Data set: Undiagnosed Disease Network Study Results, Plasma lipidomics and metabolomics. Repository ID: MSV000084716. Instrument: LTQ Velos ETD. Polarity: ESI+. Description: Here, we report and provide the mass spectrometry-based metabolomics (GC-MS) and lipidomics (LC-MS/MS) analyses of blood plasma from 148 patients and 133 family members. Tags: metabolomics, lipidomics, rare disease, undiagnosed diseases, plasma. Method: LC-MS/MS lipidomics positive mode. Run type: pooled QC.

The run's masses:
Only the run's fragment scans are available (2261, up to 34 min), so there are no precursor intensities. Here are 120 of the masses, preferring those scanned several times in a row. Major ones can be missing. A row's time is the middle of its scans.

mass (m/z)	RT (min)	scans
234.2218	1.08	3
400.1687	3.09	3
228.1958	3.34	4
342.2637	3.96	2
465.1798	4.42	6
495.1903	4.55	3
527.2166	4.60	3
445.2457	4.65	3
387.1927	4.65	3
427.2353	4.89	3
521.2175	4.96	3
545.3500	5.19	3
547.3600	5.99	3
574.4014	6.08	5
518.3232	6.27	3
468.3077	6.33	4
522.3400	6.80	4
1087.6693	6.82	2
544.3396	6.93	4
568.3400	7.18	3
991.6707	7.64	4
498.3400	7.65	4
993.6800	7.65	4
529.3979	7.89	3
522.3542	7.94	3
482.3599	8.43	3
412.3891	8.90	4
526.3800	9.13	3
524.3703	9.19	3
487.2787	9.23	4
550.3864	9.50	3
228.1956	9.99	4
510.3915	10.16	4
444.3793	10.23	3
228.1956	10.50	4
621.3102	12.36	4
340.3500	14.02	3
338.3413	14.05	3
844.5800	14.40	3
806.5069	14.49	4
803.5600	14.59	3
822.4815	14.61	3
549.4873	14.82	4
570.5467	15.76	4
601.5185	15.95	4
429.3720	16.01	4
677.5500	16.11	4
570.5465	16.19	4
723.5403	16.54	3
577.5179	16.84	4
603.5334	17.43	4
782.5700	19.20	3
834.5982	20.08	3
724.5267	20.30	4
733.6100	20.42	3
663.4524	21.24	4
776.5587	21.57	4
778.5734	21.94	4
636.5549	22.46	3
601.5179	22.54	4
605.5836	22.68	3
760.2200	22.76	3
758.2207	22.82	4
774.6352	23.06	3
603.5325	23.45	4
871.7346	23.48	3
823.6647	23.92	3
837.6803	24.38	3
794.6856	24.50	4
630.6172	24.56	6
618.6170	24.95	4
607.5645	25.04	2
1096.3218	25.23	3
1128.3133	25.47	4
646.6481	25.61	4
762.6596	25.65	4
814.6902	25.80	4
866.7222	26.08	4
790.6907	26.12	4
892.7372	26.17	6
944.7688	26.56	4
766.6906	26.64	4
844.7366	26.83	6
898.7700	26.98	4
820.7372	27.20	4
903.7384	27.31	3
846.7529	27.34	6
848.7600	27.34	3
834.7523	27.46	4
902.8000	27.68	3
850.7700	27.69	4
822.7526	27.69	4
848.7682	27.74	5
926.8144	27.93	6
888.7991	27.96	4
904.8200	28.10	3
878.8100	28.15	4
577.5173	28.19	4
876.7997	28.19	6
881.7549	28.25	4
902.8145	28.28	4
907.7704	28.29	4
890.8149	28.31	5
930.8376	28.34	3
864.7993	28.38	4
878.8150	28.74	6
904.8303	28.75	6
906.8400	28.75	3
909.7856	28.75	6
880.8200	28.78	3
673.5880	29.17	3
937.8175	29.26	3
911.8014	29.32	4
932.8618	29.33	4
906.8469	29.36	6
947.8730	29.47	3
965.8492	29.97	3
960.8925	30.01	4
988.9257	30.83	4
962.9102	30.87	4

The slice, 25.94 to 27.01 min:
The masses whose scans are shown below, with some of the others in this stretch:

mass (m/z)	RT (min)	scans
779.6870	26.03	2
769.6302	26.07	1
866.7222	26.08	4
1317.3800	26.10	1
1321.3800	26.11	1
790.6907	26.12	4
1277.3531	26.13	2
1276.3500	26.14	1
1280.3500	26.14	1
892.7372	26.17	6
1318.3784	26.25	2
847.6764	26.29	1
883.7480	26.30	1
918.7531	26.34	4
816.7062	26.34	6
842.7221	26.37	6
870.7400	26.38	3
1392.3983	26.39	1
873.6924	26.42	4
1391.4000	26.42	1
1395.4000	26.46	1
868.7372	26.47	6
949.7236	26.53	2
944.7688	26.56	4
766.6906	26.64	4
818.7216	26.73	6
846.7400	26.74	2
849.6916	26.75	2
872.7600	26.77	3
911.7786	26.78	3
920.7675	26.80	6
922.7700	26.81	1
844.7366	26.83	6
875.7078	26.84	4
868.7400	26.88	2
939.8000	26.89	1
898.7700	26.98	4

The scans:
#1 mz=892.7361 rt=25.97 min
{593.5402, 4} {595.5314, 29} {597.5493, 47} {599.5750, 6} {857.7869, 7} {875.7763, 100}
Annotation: Ion formula probably C57H98NO6+. Some main peaks are unassigned, so the spectrum may be mixed.

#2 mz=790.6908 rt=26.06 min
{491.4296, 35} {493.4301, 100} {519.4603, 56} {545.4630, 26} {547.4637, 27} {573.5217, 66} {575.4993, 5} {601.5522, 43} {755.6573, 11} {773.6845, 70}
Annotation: The ion is C49H92NO6+. This scan alone may not settle the call.

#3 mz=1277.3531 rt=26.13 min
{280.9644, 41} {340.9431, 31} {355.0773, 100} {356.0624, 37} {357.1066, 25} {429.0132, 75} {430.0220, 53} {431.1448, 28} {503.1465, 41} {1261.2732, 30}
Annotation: Reads as siloxane background ion. This scan alone may not settle the call. Estimated probability 0.93.

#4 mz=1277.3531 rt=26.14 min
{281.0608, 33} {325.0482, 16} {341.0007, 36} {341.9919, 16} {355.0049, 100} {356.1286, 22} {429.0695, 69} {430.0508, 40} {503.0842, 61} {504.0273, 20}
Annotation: Reads as siloxane background ion. This scan alone may not settle the call. Estimated probability 0.93.

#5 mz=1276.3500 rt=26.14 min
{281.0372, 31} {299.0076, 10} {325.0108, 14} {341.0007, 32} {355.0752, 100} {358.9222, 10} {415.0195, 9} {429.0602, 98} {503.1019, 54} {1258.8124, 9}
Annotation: Reads as siloxane background ion. This scan alone may not settle the call. Estimated probability 0.93.

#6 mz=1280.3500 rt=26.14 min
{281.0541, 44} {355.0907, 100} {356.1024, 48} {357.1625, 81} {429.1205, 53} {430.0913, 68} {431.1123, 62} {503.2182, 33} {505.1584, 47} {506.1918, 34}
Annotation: Reads as siloxane background ion. This scan alone may not settle the call. Estimated probability 0.93.

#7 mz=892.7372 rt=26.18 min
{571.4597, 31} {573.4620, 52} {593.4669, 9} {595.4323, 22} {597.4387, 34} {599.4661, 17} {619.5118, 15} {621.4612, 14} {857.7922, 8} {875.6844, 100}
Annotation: Ion formula probably C57H98NO6+.

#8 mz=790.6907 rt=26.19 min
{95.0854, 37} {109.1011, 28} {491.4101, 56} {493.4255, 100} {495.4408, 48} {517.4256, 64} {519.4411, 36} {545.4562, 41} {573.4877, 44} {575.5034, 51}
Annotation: Level 3: TG 46:3 | C49H88O6 | [M+NH4]+.
Fragment ions: m/z 575.5034 C37H67O4+ | m/z 573.4877 C37H65O4+ | m/z 545.4562 C35H61O4+ | m/z 519.4411 C33H59O4+ | m/z 517.4256 C33H57O4+ | m/z 495.4408 C31H59O4+ | m/z 493.4255 C31H57O4+ | m/z 491.4101 C31H55O4+ | m/z 109.1011 C8H13+ | m/z 95.0854 C7H11+

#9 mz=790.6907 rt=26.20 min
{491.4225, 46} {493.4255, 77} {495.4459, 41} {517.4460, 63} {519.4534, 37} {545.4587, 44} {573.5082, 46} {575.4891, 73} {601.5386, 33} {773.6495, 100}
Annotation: The ion is C49H92NO6+.

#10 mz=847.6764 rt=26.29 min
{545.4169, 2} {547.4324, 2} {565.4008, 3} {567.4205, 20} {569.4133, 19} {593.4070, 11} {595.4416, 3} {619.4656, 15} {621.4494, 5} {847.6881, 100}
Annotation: The ion is C53H92NaO6+. Another ion of the same compound would help confirm this.

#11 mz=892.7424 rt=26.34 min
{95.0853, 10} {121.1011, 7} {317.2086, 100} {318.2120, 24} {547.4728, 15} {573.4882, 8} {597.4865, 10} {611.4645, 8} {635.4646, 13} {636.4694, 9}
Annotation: Fragments with one fitting formula: 121.1011 C9H13+, 95.0853 C7H11+. No confident formula. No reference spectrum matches.

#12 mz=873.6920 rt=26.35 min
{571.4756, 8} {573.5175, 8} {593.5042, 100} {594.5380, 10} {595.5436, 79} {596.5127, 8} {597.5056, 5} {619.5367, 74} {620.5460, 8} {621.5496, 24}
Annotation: Likely formula C55H94O6 ([M+Na]+, ion C55H94NaO6+). This scan alone may not settle the call. Estimated probability 0.91.
Fragment ions: m/z 597.5056 C34H70NaO6+ | m/z 594.5380 C41H70O2+•

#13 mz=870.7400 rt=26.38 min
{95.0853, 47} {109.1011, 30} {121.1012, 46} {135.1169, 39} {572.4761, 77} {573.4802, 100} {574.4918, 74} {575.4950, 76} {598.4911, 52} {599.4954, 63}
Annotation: Ion formula probably C55H98NO6+. What was isolated is the M+2 isotope of that ion.

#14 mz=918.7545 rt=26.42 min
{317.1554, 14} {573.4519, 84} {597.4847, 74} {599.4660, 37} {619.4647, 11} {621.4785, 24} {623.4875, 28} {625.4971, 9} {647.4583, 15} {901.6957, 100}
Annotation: Ion formula probably C59H100NO6+.

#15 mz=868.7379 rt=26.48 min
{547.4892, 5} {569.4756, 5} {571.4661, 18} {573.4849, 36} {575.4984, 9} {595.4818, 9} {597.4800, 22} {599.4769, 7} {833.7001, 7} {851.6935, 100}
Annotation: Comes out with scan 12, and the two masses fit one molecule, C55H94O6, as [M+Na]+ there and [M+NH4]+ here. So this ion is probably C55H98NO6+.

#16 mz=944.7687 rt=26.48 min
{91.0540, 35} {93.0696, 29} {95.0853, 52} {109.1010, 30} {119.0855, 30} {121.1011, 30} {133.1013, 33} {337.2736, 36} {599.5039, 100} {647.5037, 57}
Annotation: triacylglycerol; TG 58:10; C61H98O6; [M+NH4]+. Sum composition; the individual chains are not resolved.
Fragment ions: m/z 647.5037 C43H67O4+ | m/z 599.5039 C39H67O4+ | m/z 337.2736 C21H37O3+ | m/z 133.1013 C10H13+ | m/z 121.1011 C9H13+ | m/z 119.0855 C9H11+ | m/z 109.1010 C8H13+ | m/z 95.0853 C7H11+ | m/z 93.0696 C7H9+ | m/z 91.0540 C7H7+

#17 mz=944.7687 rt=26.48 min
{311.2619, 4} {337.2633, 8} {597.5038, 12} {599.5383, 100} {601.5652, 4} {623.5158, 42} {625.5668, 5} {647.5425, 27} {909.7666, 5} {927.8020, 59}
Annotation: Ion formula probably C61H102NO6+.

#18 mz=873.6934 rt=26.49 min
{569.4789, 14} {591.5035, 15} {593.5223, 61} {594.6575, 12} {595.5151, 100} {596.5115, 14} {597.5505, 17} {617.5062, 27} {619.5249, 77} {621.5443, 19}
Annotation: The ion is C55H94NaO6+. This scan alone may not settle the call.

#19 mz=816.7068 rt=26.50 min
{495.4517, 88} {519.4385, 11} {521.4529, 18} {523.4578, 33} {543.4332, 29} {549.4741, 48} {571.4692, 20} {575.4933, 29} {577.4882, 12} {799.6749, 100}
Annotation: The ion is C51H94NO6+.

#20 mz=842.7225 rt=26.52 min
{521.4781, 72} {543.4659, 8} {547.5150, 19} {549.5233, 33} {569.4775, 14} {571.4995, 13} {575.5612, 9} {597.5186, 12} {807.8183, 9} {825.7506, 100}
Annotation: Ion formula probably C53H96NO6+.

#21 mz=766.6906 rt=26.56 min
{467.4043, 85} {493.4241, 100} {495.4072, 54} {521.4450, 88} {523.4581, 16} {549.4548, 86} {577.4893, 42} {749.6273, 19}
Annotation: The ion is C47H92NO6+. This scan alone may not settle the call.

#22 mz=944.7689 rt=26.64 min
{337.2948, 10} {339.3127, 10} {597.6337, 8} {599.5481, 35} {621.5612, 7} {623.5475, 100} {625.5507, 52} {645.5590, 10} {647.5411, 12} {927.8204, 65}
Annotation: Ion formula probably C61H102NO6+. Estimated probability 0.84. Likely class: Glycerolipids.
Fragment ions: m/z 647.5411 C44H71O3+ | m/z 645.5590 C45H73O2+ | m/z 621.5612 C43H73O2+ | m/z 597.6337 C43H81+

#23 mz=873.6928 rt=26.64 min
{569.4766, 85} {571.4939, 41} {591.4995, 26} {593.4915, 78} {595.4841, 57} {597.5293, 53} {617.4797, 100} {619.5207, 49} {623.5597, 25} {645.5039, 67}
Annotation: Ion formula probably C55H94NaO6+. This scan alone may not settle the call. Estimated probability 0.75.
Fragment ions: m/z 645.5039 C38H70NaO6+ | m/z 595.4841 C41H64NaO+ | m/z 591.4995 C37H67O5+ | m/z 571.4939 C34H67O6+

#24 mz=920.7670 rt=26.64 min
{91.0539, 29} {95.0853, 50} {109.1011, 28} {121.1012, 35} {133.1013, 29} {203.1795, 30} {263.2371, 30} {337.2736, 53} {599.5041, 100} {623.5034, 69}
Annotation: triacylglycerol; TG 56:8; C59H98O6; [M+NH4]+.
Fragment ions: m/z 623.5034 C41H67O4+ | m/z 599.5041 C39H67O4+ | m/z 337.2736 C21H37O3+ | m/z 263.2371 C18H31O+ | m/z 203.1795 C15H23+ | m/z 133.1013 C10H13+ | m/z 121.1012 C9H13+ | m/z 109.1011 C8H13+ | m/z 95.0853 C7H11+ | m/z 91.0539 C7H7+

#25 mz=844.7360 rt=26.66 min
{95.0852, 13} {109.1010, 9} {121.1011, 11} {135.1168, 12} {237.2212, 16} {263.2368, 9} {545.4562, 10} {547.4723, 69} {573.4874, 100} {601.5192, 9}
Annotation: Level 3: TG 50:4 | C53H94O6 | [M+NH4]+.
Fragment ions: m/z 601.5192 C39H69O4+ | m/z 573.4874 C37H65O4+ | m/z 547.4723 C35H63O4+ | m/z 545.4562 C35H61O4+ | m/z 263.2368 C18H31O+ | m/z 237.2212 C16H29O+ | m/z 135.1168 C10H15+ | m/z 121.1011 C9H13+ | m/z 109.1010 C8H13+ | m/z 95.0852 C7H11+

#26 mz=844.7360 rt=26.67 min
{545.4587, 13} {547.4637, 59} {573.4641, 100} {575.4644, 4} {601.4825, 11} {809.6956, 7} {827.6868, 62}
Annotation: Ion formula probably C53H98NO6+. This scan alone may not settle the call. Some main peaks are unassigned, so the spectrum may be mixed.

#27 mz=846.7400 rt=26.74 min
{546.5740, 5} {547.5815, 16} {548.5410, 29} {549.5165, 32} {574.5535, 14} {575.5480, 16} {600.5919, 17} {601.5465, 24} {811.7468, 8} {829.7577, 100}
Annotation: Ion formula probably C53H98NO6+. What was isolated is the M+2 isotope of that ion.

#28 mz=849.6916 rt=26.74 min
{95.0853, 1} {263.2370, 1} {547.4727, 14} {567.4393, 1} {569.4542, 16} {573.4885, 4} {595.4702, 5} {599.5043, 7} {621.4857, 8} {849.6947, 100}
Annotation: Ion formula probably C53H94NaO6+.
Fragment ions: m/z 849.6947 C53H94NaO6+ (precursor) | m/z 621.4857 C39H66NaO4+ | m/z 599.5043 C39H67O4+ | m/z 573.4885 C37H65O4+ | m/z 547.4727 C35H63O4+ | m/z 263.2370 C18H31O+ | m/z 95.0853 C7H11+

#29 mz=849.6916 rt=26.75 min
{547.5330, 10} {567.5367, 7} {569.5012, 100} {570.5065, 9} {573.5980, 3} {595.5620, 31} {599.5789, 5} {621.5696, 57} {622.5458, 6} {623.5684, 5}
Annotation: The ion is C53H94NaO6+. This scan alone may not settle the call.

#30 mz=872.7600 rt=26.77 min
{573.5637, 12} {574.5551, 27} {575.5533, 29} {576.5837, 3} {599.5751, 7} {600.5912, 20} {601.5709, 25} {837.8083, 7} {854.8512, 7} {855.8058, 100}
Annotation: The ion is C55H100NO6+. What was isolated is the M+2 isotope of that ion.

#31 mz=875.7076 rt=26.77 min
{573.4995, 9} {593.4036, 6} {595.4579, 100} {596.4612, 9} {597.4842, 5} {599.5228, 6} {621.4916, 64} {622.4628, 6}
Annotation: The ion is C55H96NaO6+. This scan alone may not settle the call.

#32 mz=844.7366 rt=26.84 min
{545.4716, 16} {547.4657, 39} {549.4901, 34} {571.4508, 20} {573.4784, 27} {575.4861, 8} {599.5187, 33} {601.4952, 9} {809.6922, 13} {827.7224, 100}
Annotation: The ion is C53H98NO6+.

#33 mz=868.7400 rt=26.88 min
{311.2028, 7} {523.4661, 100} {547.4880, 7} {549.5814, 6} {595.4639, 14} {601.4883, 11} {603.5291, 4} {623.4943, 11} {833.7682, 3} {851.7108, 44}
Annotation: Ion formula probably C55H98NO6+. Some main peaks are unassigned, so the spectrum may be mixed.

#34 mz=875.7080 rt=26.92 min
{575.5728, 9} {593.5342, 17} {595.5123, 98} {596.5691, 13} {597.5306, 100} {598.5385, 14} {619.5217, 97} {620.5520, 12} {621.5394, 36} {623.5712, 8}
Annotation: The ion is C55H96NaO6+. This scan alone may not settle the call.

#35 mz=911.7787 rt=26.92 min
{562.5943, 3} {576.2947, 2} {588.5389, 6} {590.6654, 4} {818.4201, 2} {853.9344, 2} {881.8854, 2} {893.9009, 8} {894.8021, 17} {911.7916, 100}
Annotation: Ion formula probably C57H103N2O6+. Another ion of the same compound would help confirm this.

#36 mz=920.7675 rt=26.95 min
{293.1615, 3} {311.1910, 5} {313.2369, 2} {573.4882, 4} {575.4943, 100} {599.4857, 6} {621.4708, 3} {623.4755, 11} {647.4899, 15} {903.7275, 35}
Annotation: The ion is C59H102NO6+.

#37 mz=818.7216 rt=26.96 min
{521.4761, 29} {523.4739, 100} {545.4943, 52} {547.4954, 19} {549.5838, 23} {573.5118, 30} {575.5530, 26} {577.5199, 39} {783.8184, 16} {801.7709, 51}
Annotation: The ion is C51H96NO6+.

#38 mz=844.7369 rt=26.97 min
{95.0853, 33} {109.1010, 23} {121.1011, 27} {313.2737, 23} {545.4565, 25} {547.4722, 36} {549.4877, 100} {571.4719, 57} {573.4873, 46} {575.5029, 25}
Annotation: triacylglycerol; TG 50:4; C53H94O6; [M+NH4]+.
Fragment ions: m/z 575.5029 C37H67O4+ | m/z 573.4873 C37H65O4+ | m/z 571.4719 C37H63O4+ | m/z 549.4877 C35H65O4+ | m/z 547.4722 C35H63O4+ | m/z 545.4565 C35H61O4+ | m/z 313.2737 C19H37O3+ | m/z 121.1011 C9H13+ | m/z 109.1010 C8H13+ | m/z 95.0853 C7H11+

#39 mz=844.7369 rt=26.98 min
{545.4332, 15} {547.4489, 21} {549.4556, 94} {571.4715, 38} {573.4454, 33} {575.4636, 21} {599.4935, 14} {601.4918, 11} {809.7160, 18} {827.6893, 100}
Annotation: Lipid: TG 50:4 (C53H94O6, [M+NH4]+). Sum composition; the individual chains are not resolved.
Fragment ions: m/z 571.4715 C37H63O4+

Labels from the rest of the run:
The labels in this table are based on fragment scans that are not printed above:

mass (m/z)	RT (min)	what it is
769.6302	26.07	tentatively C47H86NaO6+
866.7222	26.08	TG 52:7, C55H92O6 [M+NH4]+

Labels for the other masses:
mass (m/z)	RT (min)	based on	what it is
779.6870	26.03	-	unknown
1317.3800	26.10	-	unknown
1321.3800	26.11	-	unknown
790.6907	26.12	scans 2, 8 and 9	TG 46:3, C49H88O6 [M+NH4]+
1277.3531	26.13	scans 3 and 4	probably a siloxane background ion
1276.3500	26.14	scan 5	probably a siloxane background ion
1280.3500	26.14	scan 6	probably a siloxane background ion
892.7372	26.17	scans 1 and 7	tentatively C57H98NO6+ (the spectrum may be mixed)
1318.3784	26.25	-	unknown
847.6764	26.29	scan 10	probably C53H92NaO6+
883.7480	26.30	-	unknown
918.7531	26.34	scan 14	tentatively C59H100NO6+
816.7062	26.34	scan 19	probably C51H94NO6+
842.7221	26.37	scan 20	tentatively C53H96NO6+
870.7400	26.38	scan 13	perhaps an isotope peak of C55H98NO6+
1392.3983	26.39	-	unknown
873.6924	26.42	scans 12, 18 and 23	probably C55H94O6 [M+Na]+
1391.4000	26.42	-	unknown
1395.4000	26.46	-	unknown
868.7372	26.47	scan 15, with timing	probably [M+NH4]+ of the molecule that gives 873.6924 (C55H94O6)
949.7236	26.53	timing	probably [M+Na]+ of the molecule that gives 944.7688 (TG 58:10)
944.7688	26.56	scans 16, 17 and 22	TG 58:10, C61H98O6 [M+NH4]+
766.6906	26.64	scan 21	probably C47H92NO6+
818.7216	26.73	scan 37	probably C51H96NO6+
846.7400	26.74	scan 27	perhaps an isotope peak of C53H98NO6+
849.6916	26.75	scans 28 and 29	tentatively C53H94NaO6+
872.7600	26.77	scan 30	perhaps an isotope peak of C55H100NO6+
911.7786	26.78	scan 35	tentatively C57H103N2O6+
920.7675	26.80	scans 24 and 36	TG 56:8, C59H98O6 [M+NH4]+
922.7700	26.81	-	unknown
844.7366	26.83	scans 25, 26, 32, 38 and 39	TG 50:4, C53H94O6 [M+NH4]+
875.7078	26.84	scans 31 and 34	probably C55H96NaO6+
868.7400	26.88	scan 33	tentatively C55H98NO6+ (the spectrum may be mixed)
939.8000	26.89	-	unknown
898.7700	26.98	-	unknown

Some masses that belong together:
- At 26.42 min, 2 masses probably come from one molecule, C55H94O6: 873.6924 [M+Na]+ and 868.7372 [M+NH4]+.
- At 26.56 min, 2 masses probably come from one molecule, TG 58:10 (C61H98O6): 944.7688 [M+NH4]+ and 949.7236 [M+Na]+.